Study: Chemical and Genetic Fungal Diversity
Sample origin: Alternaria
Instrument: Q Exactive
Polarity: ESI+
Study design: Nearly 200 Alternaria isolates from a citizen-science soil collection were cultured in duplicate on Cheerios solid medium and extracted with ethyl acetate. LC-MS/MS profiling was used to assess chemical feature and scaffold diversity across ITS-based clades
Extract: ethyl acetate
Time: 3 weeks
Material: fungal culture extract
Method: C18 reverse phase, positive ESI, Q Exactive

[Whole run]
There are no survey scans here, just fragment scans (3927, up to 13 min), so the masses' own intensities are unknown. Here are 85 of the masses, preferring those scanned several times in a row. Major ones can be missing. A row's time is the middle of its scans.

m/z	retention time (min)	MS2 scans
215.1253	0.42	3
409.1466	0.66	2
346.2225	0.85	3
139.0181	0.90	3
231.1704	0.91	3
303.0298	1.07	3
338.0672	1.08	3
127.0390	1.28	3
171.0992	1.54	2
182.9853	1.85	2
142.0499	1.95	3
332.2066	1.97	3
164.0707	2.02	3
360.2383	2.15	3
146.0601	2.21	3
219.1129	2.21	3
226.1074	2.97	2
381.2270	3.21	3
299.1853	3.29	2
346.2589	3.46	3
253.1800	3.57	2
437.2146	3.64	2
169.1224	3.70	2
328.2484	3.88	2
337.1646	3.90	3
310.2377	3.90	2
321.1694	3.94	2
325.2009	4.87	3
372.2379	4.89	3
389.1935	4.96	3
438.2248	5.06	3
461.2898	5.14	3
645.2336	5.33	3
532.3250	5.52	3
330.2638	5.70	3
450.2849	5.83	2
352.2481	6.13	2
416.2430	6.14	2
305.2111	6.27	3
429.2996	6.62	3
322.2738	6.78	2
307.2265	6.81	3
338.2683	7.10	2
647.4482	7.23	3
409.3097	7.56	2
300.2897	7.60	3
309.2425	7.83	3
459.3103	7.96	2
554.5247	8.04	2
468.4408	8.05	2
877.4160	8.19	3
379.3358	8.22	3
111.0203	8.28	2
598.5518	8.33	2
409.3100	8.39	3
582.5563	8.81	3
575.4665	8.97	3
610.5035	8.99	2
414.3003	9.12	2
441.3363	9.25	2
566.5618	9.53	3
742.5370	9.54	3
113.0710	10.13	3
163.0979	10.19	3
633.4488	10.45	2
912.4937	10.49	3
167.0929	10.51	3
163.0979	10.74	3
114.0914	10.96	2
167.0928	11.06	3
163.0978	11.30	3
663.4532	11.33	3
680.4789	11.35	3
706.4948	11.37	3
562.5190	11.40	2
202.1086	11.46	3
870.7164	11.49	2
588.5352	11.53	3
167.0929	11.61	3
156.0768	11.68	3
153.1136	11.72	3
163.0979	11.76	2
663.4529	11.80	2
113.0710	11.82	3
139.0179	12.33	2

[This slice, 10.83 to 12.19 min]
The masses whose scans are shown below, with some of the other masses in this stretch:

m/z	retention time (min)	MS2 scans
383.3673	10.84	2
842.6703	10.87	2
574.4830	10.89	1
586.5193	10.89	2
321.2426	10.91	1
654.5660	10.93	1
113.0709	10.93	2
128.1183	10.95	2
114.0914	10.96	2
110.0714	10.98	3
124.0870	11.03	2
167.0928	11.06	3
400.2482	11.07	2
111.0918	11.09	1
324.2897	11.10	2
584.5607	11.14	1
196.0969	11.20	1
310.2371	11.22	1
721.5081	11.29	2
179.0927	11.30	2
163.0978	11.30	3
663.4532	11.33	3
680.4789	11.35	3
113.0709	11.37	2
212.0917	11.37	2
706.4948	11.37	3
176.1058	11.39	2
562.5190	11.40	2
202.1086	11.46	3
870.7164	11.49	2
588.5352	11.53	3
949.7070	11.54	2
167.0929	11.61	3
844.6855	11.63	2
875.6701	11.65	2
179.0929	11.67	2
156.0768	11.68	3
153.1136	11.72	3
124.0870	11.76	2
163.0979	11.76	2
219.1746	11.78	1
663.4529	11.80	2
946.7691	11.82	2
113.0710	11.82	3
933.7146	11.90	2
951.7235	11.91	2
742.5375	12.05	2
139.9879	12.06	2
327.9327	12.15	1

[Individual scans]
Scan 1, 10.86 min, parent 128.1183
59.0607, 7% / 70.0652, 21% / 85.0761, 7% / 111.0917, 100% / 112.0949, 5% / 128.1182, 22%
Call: Ion formula C6H14N3+; adduct and structure open. (p = 1.00).
Annotated peaks: m/z 128.1182 C6H14N3+ precursor | m/z 111.0917 C6H11N2+ loss of NH3 | m/z 85.0761 C4H9N2+ loss of C2H5N | m/z 70.0652 C4H8N+ loss of C2H6N2 | m/z 59.0607 C2H7N2+ loss of C4H7N
Possible structures for C6H13N3 [M+H]+ (probability): 2-(2-methyl-4,5-dihydroimidazol-1-yl)ethanamine, CC1=NCCN1CCN, p=0.10 | none of these, p=0.90

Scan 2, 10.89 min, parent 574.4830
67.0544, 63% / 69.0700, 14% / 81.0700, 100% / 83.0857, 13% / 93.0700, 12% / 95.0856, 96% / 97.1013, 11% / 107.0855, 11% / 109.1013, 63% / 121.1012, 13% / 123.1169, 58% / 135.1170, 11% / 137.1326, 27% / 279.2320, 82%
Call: Ion formula C36H64NO4+; adduct and structure open. (p = 0.97).
Annotated peaks: m/z 279.2320 C18H31O2+ | m/z 137.1326 C10H17+ | m/z 123.1169 C9H15+ | m/z 109.1013 C8H13+ | m/z 107.0855 C8H11+ | m/z 97.1013 C7H13+ | m/z 95.0856 C7H11+ | m/z 93.0700 C7H9+ | m/z 83.0857 C6H11+ | m/z 81.0700 C6H9+ | m/z 69.0700 C5H9+ | m/z 67.0544 C5H7+

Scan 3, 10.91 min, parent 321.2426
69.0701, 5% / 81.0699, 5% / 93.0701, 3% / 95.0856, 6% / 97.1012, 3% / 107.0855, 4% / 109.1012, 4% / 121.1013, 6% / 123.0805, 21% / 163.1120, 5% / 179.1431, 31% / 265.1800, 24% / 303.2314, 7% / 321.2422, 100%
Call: Ion formula C20H33O3+; adduct and structure open. (p = 1.00).
Annotated peaks: m/z 321.2422 C20H33O3+ precursor | m/z 303.2314 C20H31O2+ loss of H2O | m/z 265.1800 C16H25O3+ loss of C4H8 | m/z 179.1431 C12H19O+ loss of C8H14O2 | m/z 163.1120 C11H15O+ loss of C9H18O2 | m/z 123.0805 C8H11O+ loss of C12H22O2 | m/z 109.1012 C8H13+ | m/z 107.0855 C8H11+ | m/z 97.1012 C7H13+ | m/z 95.0856 C7H11+ | m/z 93.0701 C7H9+ | m/z 81.0699 C6H9+ | m/z 69.0701 C5H9+

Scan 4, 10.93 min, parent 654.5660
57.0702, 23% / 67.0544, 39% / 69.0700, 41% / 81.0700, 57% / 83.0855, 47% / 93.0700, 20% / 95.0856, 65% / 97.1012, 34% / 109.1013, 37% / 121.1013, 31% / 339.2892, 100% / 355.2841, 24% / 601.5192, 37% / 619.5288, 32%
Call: Ion formula C39H76NO6+; adduct and structure open. (p = 0.96).
Annotated peaks: m/z 619.5288 C39H71O5+ loss of H2O + NH3 | m/z 601.5192 C39H69O4+ loss of 2 H2O + NH3 | m/z 355.2841 C21H39O4+ | m/z 339.2892 C21H39O3+ | m/z 109.1013 C8H13+ | m/z 97.1012 C7H13+ | m/z 95.0856 C7H11+ | m/z 93.0700 C7H9+ | m/z 83.0855 C6H11+ | m/z 81.0700 C6H9+ | m/z 69.0700 C5H9+ | m/z 67.0544 C5H7+ | m/z 57.0702 C4H9+

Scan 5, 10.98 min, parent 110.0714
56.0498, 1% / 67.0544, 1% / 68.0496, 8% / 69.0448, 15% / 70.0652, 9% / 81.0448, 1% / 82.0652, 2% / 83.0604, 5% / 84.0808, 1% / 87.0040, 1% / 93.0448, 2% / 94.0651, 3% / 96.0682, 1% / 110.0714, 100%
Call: Ion formula C5H8N3+; adduct and structure open. (p = 1.00).
Annotated peaks: m/z 110.0714 C5H8N3+ precursor | m/z 93.0448 C5H5N2+ loss of NH3 | m/z 83.0604 C4H7N2+ loss of HCN | m/z 81.0448 C4H5N2+ loss of CH3N | m/z 70.0652 C4H8N+ loss of CN2 | m/z 69.0448 C3H5N2+ loss of C2H3N | m/z 68.0496 C4H6N+ loss of CH2N2 | m/z 56.0498 C3H6N+ loss of C2H2N2

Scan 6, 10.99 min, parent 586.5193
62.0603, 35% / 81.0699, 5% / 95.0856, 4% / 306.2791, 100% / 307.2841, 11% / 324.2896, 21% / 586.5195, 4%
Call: Ion formula C38H68NO3+; adduct and structure open. (p = 0.92).
Annotated peaks: m/z 586.5195 C38H68NO3+ precursor | m/z 324.2896 C20H38NO2+ | m/z 306.2791 C20H36NO+ | m/z 95.0856 C7H11+ | m/z 81.0699 C6H9+ | m/z 62.0603 C2H8NO+

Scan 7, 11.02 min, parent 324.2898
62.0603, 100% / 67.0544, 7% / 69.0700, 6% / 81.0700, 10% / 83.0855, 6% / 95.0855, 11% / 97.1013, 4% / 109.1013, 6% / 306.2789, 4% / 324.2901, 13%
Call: Ion formula C20H38NO2+; adduct and structure open. (p = 1.00). Class: Organonitrogen compounds.
Annotated peaks: m/z 324.2901 C20H38NO2+ precursor | m/z 306.2789 C20H36NO+ loss of H2O | m/z 109.1013 C8H13+ | m/z 97.1013 C7H13+ | m/z 95.0855 C7H11+ | m/z 83.0855 C6H11+ | m/z 81.0700 C6H9+ | m/z 69.0700 C5H9+ | m/z 67.0544 C5H7+ | m/z 62.0603 C2H8NO+

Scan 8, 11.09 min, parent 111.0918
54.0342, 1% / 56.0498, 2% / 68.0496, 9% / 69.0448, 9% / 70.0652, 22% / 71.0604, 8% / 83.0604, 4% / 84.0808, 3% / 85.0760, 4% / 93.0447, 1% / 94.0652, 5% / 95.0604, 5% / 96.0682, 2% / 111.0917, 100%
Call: Ion formula C6H11N2+; adduct and structure open. (p = 1.00).
Annotated peaks: m/z 111.0917 C6H11N2+ precursor | m/z 95.0604 C5H7N2+ loss of CH4 | m/z 94.0652 C6H8N+ loss of NH3 | m/z 85.0760 C4H9N2+ loss of C2H2 | m/z 84.0808 C5H10N+ loss of HCN | m/z 83.0604 C4H7N2+ loss of C2H4 | m/z 71.0604 C3H7N2+ loss of C3H4 | m/z 70.0652 C4H8N+ loss of C2H3N | m/z 69.0448 C3H5N2+ loss of C3H6 | m/z 68.0496 C4H6N+ loss of C2H5N | m/z 56.0498 C3H6N+ loss of C3H5N | m/z 54.0342 C3H4N+ loss of C3H7N

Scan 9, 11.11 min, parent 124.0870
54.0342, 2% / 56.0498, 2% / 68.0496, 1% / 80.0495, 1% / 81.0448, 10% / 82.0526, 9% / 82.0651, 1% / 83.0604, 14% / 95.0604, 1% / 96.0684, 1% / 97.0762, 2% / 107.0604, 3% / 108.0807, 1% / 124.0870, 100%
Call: Ion formula C6H10N3+; adduct and structure open. (p = 1.00).
Annotated peaks: m/z 124.0870 C6H10N3+ precursor | m/z 107.0604 C6H7N2+ loss of NH3 | m/z 97.0762 C5H9N2+ loss of HCN | m/z 95.0604 C5H7N2+ loss of CH3N | m/z 83.0604 C4H7N2+ loss of C2H3N | m/z 82.0651 C5H8N+ loss of CH2N2 | m/z 81.0448 C4H5N2+ loss of C2H5N | m/z 80.0495 C5H6N+ loss of CH4N2 | m/z 68.0496 C4H6N+ loss of C2H4N2 | m/z 56.0498 C3H6N+ loss of C3H4N2 | m/z 54.0342 C3H4N+ loss of C3H6N2

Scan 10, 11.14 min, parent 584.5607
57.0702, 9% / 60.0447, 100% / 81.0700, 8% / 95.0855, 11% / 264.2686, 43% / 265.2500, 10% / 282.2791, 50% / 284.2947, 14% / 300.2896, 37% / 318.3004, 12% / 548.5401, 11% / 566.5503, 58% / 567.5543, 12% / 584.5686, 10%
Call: C36H74NO4+; most likely C36H73NO4 as [M+H]+. No structure assigned. (p = 0.99).
Annotated peaks: m/z 566.5503 C36H72NO3+ loss of H2O | m/z 548.5401 C36H70NO2+ loss of 2 H2O | m/z 318.3004 C18H40NO3+ | m/z 300.2896 C18H38NO2+ | m/z 284.2947 C18H38NO+ | m/z 282.2791 C18H36NO+ | m/z 264.2686 C18H34N+ | m/z 95.0855 C7H11+ | m/z 81.0700 C6H9+ | m/z 60.0447 C2H6NO+ | m/z 57.0702 C4H9+

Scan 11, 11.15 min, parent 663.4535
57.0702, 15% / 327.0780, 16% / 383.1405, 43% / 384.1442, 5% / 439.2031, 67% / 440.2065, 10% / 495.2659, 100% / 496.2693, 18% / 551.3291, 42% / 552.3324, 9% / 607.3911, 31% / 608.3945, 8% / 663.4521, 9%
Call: C42H63O4P, seen as [M+H]+. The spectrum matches Tris(2,4-di-tert-butylphenyl)phosphate, CC(C)(C)c1ccc(OP(=O)(Oc2ccc(C(C)(C)C)cc2C(C)(C)C)Oc2ccc(C(C)(C)C)cc2C(C)(C)C)c(C(C)(C)C)c1 (MSI level 2).
Annotated peaks: m/z 663.4521 C42H64O4P+ precursor | m/z 607.3911 C38H56O4P+ loss of C4H8 | m/z 551.3291 C34H48O4P+ loss of C8H16 | m/z 495.2659 C30H40O4P+ loss of C12H24 | m/z 439.2031 C26H32O4P+ | m/z 383.1405 C22H24O4P+ | m/z 327.0780 C18H16O4P+

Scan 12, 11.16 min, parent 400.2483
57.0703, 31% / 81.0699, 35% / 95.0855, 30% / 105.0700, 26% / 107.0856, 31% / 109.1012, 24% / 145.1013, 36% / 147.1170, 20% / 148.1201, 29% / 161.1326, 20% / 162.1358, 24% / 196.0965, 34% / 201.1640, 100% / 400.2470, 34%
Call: C24H34NO4+; most likely C24H33NO4 as [M+H]+. No structure assigned. (p = 0.80).
Annotated peaks: m/z 400.2470 C24H34NO4+ precursor | m/z 201.1640 C15H21+ loss of C9H13NO4 | m/z 196.0965 C10H14NO3+ | m/z 161.1326 C12H17+ | m/z 145.1013 C11H13+ | m/z 109.1012 C8H13+ | m/z 107.0856 C8H11+ | m/z 105.0700 C8H9+ | m/z 95.0855 C7H11+ | m/z 81.0699 C6H9+ | m/z 57.0703 C4H9+
Possible structures for C24H33NO4 [M+H]+ (probability): CC=CC=CC1C=CC2CC(C)CCC2C1(C)C(O)=C1C(=O)C(CO)N(C)C1=O, p=0.20 | Altersetin, CC=CC=CC1C=CC2CC(C)CCC2C1(C)C(O)=C1C(=O)NC(C(C)O)C1=O, p=0.17 | none of these, p=0.63

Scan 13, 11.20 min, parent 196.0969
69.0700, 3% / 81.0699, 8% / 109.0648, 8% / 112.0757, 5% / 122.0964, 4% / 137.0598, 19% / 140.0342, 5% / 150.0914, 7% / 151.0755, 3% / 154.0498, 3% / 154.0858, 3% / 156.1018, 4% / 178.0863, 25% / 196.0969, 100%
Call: Ion formula C10H14NO3+; adduct and structure open. (p = 1.00).
Annotated peaks: m/z 196.0969 C10H14NO3+ precursor | m/z 178.0863 C10H12NO2+ loss of H2O | m/z 154.0858 C8H12NO2+ loss of C2H2O | m/z 154.0498 C7H8NO3+ loss of C3H6 | m/z 151.0755 C9H11O2+ loss of CH3NO | m/z 150.0914 C9H12NO+ loss of CH2O2 | m/z 140.0342 C6H6NO3+ loss of C4H8 | m/z 137.0598 C8H9O2+ loss of C2H5NO | m/z 122.0964 C8H12N+ loss of C2H2O3 | m/z 112.0757 C6H10NO+ loss of C4H4O2 | m/z 109.0648 C7H9O+ loss of C3H5NO2 | m/z 81.0699 C6H9+ loss of C4H5NO3 | m/z 69.0700 C5H9+ loss of C5H5NO3

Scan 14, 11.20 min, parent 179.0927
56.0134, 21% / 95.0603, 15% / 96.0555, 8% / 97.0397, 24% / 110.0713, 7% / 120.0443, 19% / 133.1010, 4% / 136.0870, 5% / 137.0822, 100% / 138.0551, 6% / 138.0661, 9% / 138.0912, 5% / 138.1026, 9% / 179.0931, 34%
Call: Ion formula C8H11N4O+; adduct and structure open. (p = 0.97).
Annotated peaks: m/z 179.0931 C8H11N4O+ precursor | m/z 138.0661 C6H8N3O+ loss of C2H3N | m/z 137.0822 C6H9N4+ loss of C2H2O | m/z 136.0870 C7H10N3+ loss of HNCO | m/z 120.0443 C7H6NO+ loss of CH5N3 | m/z 110.0713 C5H8N3+ loss of C3H3NO | m/z 97.0397 C4H5N2O+ loss of C4H6N2 | m/z 96.0555 C4H6N3+ loss of C4H5NO | m/z 95.0603 C5H7N2+ loss of C3H4N2O | m/z 56.0134 C2H2NO+ loss of C6H9N3

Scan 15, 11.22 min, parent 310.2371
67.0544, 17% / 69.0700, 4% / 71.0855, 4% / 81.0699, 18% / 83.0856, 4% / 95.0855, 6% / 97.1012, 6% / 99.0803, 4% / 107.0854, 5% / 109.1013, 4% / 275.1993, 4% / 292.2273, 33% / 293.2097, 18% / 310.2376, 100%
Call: Ion formula C18H32NO3+; adduct and structure open. (p = 1.00).
Annotated peaks: m/z 310.2376 C18H32NO3+ precursor | m/z 292.2273 C18H30NO2+ loss of H2O | m/z 109.1013 C8H13+ | m/z 107.0854 C8H11+ | m/z 99.0803 C6H11O+ | m/z 97.1012 C7H13+ | m/z 95.0855 C7H11+ | m/z 83.0856 C6H11+ | m/z 81.0699 C6H9+ | m/z 71.0855 C5H11+ | m/z 69.0700 C5H9+ | m/z 67.0544 C5H7+

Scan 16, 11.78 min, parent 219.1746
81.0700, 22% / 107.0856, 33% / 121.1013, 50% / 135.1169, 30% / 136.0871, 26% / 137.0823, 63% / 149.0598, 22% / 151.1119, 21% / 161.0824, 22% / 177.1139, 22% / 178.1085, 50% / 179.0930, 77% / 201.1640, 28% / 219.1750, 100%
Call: Best ion formula, uncertain: C15H23O+.

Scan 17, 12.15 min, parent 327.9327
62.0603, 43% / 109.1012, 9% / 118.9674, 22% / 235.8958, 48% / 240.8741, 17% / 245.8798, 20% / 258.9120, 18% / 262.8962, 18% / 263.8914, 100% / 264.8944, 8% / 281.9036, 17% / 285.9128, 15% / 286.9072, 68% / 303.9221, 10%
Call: Reads as inorganic or metal-containing ion. (p = 0.80)

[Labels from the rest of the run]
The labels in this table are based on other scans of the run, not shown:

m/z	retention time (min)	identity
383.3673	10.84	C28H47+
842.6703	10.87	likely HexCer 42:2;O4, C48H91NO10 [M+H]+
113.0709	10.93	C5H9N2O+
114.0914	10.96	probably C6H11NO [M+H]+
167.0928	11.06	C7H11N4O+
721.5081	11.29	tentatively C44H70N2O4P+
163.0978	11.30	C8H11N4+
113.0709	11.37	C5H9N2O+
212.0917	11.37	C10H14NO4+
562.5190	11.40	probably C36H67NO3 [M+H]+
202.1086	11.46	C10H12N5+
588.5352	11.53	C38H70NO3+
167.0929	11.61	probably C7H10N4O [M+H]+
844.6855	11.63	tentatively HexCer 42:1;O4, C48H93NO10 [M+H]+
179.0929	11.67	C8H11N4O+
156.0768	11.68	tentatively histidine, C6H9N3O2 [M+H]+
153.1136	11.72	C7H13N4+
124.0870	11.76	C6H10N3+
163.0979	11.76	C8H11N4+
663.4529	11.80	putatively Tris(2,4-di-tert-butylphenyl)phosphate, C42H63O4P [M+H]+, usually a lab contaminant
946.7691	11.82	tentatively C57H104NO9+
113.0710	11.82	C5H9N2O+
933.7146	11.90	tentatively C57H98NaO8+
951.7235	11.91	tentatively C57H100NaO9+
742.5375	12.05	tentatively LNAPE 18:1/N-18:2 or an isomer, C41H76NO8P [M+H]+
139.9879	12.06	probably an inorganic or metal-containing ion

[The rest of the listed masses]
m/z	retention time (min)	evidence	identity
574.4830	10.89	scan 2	C36H64NO4+
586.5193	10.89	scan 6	C38H68NO3+
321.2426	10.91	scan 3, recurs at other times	C20H33O3+ (perhaps background, or a peak's tail)
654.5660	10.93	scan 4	C39H76NO6+
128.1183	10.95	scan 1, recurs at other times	C6H14N3+ (perhaps background, or a peak's tail)
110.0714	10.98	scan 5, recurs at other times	C5H8N3+ (perhaps background, or a peak's tail)
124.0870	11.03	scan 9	C6H10N3+
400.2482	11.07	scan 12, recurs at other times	probably C24H33NO4 [M+H]+ (perhaps background, or a peak's tail)
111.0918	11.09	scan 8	C6H11N2+
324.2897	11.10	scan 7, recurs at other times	C20H38NO2+ (perhaps background, or a peak's tail)
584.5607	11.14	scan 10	probably C36H73NO4 [M+H]+
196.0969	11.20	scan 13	C10H14NO3+
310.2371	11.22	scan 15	C18H32NO3+
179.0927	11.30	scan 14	C8H11N4O+
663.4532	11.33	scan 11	putatively Tris(2,4-di-tert-butylphenyl)phosphate, C42H63O4P [M+H]+, usually a lab contaminant
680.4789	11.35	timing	probably [M+NH4]+ of the molecule that gives 663.4532 (putatively Tris(2,4-di-tert-butylphenyl)phosphate), usually a lab contaminant
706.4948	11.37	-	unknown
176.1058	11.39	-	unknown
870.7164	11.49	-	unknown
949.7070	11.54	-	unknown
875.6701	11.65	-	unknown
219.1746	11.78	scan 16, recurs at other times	tentatively C15H23O+ (perhaps background, or a peak's tail)
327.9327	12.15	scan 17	probably an inorganic or metal-containing ion

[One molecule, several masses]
- At 11.33 min, 2 masses probably come from one molecule, putatively Tris(2,4-di-tert-butylphenyl)phosphate (C42H63O4P), usually a lab contaminant: 663.4532 [M+H]+ and 680.4789 [M+NH4]+.